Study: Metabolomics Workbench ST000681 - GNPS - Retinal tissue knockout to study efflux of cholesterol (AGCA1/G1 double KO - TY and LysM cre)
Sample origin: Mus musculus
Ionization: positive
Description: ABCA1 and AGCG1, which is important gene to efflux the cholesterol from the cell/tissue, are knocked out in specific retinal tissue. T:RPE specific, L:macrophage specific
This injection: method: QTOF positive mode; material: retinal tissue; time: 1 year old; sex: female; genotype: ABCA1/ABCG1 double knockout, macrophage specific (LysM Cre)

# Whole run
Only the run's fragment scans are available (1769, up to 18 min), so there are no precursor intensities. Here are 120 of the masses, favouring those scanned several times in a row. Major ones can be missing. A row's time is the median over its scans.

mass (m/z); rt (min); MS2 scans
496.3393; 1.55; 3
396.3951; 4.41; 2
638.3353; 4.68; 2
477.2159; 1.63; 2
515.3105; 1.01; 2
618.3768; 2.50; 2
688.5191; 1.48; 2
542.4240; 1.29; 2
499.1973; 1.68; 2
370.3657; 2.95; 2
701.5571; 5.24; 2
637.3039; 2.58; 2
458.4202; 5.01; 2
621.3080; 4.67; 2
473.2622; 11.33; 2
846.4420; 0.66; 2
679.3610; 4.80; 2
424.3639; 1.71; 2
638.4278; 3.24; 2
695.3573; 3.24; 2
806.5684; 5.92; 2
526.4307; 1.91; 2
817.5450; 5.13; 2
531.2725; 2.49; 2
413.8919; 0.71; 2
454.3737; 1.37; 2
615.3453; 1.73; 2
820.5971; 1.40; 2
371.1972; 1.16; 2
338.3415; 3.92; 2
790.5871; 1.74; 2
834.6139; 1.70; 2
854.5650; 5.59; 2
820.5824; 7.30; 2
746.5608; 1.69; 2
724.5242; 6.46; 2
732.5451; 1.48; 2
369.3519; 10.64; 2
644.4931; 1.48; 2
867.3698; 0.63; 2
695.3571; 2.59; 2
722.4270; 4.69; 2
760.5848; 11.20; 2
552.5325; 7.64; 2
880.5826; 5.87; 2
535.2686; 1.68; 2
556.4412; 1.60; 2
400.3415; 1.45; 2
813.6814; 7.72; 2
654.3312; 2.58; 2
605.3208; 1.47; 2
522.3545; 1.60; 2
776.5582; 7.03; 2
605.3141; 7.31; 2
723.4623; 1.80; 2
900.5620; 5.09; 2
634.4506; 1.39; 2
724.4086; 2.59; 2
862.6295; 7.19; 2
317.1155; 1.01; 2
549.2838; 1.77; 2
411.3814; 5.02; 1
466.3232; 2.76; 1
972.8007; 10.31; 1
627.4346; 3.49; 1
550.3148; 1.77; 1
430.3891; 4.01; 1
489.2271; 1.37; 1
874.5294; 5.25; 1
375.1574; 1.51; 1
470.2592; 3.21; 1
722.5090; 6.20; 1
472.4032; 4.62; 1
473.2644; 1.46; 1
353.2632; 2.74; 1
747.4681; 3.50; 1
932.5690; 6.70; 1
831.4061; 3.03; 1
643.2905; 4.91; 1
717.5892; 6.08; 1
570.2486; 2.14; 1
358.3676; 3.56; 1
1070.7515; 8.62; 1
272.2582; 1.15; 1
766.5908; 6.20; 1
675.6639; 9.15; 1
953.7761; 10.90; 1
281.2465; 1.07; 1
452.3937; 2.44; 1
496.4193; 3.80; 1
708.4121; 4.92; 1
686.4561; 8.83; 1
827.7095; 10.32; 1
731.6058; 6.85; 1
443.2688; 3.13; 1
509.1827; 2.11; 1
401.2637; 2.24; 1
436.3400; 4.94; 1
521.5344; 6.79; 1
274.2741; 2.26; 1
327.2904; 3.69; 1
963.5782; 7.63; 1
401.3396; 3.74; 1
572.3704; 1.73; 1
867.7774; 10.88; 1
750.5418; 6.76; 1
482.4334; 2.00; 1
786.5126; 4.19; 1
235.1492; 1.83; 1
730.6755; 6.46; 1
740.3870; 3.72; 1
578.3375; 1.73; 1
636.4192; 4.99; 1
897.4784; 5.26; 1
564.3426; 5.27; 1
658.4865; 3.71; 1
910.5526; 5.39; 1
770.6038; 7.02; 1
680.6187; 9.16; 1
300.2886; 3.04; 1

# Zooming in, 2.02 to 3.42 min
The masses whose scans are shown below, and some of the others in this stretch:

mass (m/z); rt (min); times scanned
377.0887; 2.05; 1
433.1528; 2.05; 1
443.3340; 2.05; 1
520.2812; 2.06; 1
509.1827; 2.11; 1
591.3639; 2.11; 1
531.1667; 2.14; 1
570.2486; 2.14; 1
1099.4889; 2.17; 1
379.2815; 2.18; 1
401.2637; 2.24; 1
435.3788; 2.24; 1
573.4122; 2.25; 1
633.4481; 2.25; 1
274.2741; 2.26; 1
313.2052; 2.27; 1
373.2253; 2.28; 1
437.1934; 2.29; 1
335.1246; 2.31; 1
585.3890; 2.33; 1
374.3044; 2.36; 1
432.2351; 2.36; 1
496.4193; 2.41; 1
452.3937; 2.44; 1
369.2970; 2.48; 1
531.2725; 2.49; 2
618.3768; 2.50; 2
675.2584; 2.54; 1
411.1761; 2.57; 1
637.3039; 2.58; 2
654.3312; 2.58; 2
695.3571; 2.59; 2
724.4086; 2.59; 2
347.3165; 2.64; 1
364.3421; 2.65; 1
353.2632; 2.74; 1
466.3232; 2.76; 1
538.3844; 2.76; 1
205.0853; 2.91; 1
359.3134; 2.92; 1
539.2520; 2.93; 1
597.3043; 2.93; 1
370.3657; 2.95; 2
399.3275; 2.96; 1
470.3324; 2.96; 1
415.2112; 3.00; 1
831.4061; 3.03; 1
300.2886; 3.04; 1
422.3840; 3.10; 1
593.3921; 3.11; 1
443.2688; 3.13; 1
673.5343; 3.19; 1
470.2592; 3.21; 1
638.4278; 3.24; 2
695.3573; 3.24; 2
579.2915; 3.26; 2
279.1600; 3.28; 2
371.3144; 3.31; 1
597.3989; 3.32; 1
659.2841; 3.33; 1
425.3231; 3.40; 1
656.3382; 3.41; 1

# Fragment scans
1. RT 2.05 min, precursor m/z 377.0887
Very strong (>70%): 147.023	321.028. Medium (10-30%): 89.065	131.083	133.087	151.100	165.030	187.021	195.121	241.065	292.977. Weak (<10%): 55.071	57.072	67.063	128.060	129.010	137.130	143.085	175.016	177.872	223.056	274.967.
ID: Precursor loses C4H8 to 321.028. Low-mass fragments fit 133.087 C6H13O3+.

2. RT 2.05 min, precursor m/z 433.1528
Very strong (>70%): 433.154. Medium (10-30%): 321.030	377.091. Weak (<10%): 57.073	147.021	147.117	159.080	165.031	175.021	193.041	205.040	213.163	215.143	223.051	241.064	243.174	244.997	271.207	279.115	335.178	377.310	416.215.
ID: Precursor loses C4H8 to 377.091, H3PO4 to 335.178. Low-mass fragments fit 147.117 C11H15+.

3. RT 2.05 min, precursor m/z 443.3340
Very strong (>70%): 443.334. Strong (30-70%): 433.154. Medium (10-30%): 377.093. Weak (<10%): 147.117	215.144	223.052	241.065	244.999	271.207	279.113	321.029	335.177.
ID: Ion formula probably C23H48NaO6+. Another ion of the same compound would help confirm this.

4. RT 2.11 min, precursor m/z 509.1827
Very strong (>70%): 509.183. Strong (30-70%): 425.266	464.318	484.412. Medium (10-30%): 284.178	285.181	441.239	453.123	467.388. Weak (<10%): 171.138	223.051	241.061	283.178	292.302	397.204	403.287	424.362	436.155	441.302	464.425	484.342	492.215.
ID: Precursor loses C4H8 to 453.123.

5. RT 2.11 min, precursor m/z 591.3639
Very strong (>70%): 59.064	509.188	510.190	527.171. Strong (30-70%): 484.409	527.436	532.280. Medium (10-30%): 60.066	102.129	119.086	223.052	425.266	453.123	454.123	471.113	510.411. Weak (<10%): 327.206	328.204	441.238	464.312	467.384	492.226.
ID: Low-mass fragments fit 119.086 C9H11+, 102.129 C6H16N+.

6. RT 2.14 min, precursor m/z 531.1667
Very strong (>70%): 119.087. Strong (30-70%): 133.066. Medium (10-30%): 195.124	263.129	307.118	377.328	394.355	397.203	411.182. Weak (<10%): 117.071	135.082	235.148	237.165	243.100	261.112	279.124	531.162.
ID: Candidate ion formulas, none certain: C27H33O7P2+ 0.11. Low-mass fragments fit 119.087 C9H11+.

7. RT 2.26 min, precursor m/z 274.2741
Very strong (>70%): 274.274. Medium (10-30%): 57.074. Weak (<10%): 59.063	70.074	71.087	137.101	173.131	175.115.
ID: Ion formula probably C16H36NO2+.

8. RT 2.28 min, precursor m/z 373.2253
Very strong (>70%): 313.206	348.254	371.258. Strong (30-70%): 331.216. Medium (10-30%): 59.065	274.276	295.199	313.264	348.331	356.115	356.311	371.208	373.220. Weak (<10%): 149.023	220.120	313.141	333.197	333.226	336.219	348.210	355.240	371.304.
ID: Precursor loses C2H2O to 331.216, C2H4O2 to 313.206.

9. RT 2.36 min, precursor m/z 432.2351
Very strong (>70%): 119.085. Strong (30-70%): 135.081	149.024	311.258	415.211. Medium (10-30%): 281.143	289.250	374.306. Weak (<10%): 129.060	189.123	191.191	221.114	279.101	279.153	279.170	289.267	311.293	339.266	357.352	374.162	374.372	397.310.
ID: Candidate ion formulas, none certain: C19H34N3O8+ 0.15. Precursor loses NH3 to 415.211. Low-mass fragments fit 135.081 C9H11O+.

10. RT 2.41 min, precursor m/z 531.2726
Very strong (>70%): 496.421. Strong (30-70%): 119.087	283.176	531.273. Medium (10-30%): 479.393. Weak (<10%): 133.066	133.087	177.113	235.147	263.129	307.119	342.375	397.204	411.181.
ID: Low-mass fragments fit 133.087 C6H13O3+, 119.087 C9H11+.

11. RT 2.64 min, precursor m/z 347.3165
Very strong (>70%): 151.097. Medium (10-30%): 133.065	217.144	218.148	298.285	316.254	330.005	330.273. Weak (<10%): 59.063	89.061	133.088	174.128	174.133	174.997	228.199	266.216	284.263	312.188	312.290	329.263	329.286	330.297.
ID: [M+H]+ of C20H42O4; a weak lead is 2-[2-(2-tetradecoxyethoxy)ethoxy]ethanol, CCCCCCCCCCCCCCOCCOCCOCCO or something close to it.

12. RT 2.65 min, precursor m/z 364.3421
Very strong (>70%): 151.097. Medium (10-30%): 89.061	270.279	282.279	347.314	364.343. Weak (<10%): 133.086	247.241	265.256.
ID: Elutes with scan 11, and together they fit one molecule, C20H42O4, as [M+H]+ there and [M+NH4]+ here. So this ion is probably C20H46NO4+.
Annotated peaks: 151.097: C6H15O4+; 270.279: C17H36NO+; 282.279: C18H36NO+; 364.343: C20H46NO4+ precursor

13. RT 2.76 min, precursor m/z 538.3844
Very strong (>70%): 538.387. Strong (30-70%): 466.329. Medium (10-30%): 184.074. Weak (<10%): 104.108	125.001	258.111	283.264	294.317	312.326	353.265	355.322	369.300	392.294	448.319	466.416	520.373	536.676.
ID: lysophosphatidylcholine; LPC 19:0; C27H56NO7P; [M+H]+.
Annotated peaks: 104.108: C5H14NO+; 184.074: C5H15NO4P+; 283.264: C18H35O2+; 294.317: C20H40N+; 312.326: C20H42NO+; 355.322: C22H43O3+; 369.300: C22H41O4+; 448.319: C23H47NO5P+ (loss of C4H10O2); 466.329: C23H49NO6P+ (loss of C4H8O); 538.387: C27H57NO7P+ precursor

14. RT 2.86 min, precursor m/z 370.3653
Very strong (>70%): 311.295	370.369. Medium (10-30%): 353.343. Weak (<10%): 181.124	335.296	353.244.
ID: Ion formula C23H48NO2+; adduct and structure open. Confidence 1.00.
Annotated peaks: 311.295: C20H39O2+ (loss of C3H9N); 353.343: C23H45O2+ (loss of NH3); 370.369: C23H48NO2+ precursor

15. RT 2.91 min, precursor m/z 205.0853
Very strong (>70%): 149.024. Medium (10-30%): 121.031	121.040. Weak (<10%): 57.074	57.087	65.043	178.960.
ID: Ion formula probably C12H13O3+. Possibly formed in the source. Confidence 0.86.
Annotated peaks: 149.024: C8H5O3+ (loss of C4H8)

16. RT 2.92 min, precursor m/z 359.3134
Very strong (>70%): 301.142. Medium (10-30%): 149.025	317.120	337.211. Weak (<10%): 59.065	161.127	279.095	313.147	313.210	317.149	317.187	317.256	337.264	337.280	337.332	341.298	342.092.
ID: Ion formula probably C21H43O4+. This scan alone may not settle the call. Much of the strong signal is not assigned to this ion.

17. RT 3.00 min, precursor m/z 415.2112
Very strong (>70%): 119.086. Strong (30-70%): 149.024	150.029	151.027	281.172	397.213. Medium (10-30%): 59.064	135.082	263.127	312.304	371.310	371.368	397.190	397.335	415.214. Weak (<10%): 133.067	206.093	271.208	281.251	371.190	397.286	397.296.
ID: Ion formula probably C24H31O6+. Much of the strong signal is not assigned to this ion.

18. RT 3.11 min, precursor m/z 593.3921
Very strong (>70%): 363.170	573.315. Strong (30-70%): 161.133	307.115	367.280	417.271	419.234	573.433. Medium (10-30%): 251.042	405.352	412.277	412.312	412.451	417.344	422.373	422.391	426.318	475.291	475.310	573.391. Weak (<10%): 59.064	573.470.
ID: Precursor loses HF to 573.391. Low-mass fragments fit 161.133 C12H17+.

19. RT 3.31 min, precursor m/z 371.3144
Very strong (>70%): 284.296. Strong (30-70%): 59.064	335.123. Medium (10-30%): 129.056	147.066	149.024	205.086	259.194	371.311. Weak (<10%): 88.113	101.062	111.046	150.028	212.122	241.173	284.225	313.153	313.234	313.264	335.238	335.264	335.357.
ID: Ion C22H43O4+, likely [M+H]+ of C22H42O4; structure open. Much of the strong signal is not assigned to this ion.

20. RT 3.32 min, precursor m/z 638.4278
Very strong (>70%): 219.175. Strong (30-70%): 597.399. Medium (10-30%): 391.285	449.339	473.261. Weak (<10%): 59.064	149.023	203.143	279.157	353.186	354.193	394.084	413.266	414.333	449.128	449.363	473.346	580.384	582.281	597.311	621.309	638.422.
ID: Candidate ion formulas, none certain: C35H60NO9+ 0.09.

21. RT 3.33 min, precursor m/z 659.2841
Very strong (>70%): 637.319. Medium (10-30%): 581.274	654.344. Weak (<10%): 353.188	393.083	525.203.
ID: Ion formula probably C33H50NaO8P2+. Much of the strong signal is not assigned to this ion.

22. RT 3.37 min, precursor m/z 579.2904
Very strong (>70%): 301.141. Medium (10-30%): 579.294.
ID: Ion formula C32H44NaO8+; adduct and structure open. This scan alone may not settle the call. Confidence 0.96.
Annotated peaks: 301.141: C16H22NaO4+; 579.294: C32H44NaO8+ precursor

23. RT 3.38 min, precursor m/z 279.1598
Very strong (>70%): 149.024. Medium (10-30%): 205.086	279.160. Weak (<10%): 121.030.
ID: Ion C16H23O4+, likely [M+H]+ of C16H22O4; structure open. Confidence 0.78.
Ranked candidates for C16H22O4 [M+H]+: Dibutyl phthalate, CCCCOC(=O)c1ccccc1C(=O)OCCCC: 0.36; Octyl hydrogen phthalate, CCCCCCCCOC(=O)c1ccccc1C(=O)O: 0.06; Diisobutyl phthalate, CC(C)COC(=O)c1ccccc1C(=O)OCC(C)C: 0.06; something else: 0.52
Annotated peaks: 121.030: C7H5O2+; 149.024: C8H5O3+; 205.086: C12H13O3+ (loss of C4H10O); 279.160: C16H23O4+ precursor

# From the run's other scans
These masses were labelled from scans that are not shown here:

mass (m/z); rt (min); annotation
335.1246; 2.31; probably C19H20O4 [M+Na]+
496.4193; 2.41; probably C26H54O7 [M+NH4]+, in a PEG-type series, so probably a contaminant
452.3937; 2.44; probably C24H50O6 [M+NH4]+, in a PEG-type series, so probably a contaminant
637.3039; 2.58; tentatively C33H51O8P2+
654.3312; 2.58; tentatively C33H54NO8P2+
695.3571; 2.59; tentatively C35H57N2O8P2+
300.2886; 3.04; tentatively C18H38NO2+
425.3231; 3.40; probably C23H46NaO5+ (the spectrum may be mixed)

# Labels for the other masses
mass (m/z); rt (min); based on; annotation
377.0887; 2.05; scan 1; unassigned
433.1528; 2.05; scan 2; unassigned
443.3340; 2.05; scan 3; tentatively C23H48NaO6+
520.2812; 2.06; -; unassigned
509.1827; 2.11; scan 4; unassigned
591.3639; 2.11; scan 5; unassigned
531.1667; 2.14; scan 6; unassigned
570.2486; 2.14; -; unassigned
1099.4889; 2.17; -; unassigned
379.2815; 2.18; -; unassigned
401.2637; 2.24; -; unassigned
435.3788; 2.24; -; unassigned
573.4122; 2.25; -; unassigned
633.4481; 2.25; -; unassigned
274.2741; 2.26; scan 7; tentatively C16H36NO2+
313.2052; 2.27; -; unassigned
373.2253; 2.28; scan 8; unassigned
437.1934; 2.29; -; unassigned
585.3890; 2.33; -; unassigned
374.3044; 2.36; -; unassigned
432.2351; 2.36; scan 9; unassigned
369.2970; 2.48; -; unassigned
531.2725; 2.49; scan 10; unassigned
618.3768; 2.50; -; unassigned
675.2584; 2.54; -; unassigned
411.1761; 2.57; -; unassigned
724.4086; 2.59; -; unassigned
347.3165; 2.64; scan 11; tentatively 2-[2-(2-tetradecoxyethoxy)ethoxy]ethanol or an isomer, C20H42O4 [M+H]+, usually a lab contaminant
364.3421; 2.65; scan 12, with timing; probably [M+NH4]+ of the molecule that gives 347.3165 (tentatively 2-[2-(2-tetradecoxyethoxy)ethoxy]ethanol or an isomer), usually a lab contaminant
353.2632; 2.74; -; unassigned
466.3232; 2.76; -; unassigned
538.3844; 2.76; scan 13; LPC 19:0, C27H56NO7P [M+H]+
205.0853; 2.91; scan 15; tentatively C12H13O3+
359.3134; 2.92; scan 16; tentatively C21H43O4+ (the spectrum may be mixed)
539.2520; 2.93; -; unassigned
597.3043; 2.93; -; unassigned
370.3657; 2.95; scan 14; C23H48NO2+
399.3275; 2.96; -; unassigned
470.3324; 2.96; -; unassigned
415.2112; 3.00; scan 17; tentatively C24H31O6+ (the spectrum may be mixed)
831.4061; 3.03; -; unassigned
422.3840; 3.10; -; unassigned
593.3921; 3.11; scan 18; unassigned
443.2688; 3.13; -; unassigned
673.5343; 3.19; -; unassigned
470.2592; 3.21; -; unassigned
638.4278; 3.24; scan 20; unassigned
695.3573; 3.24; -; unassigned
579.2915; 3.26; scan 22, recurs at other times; probably C32H44NaO8+ (perhaps background, or a peak's tail)
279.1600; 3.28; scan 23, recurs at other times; probably C16H22O4 [M+H]+ (perhaps background, or a peak's tail)
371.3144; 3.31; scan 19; probably C22H42O4 [M+H]+ (the spectrum may be mixed)
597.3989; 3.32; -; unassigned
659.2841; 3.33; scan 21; tentatively C33H50NaO8P2+ (the spectrum may be mixed)
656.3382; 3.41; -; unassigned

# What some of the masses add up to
- At 2.64 min, 2 masses probably come from one molecule, tentatively 2-[2-(2-tetradecoxyethoxy)ethoxy]ethanol or an isomer (C20H42O4), usually a lab contaminant: 347.3165 [M+H]+ and 364.3421 [M+NH4]+.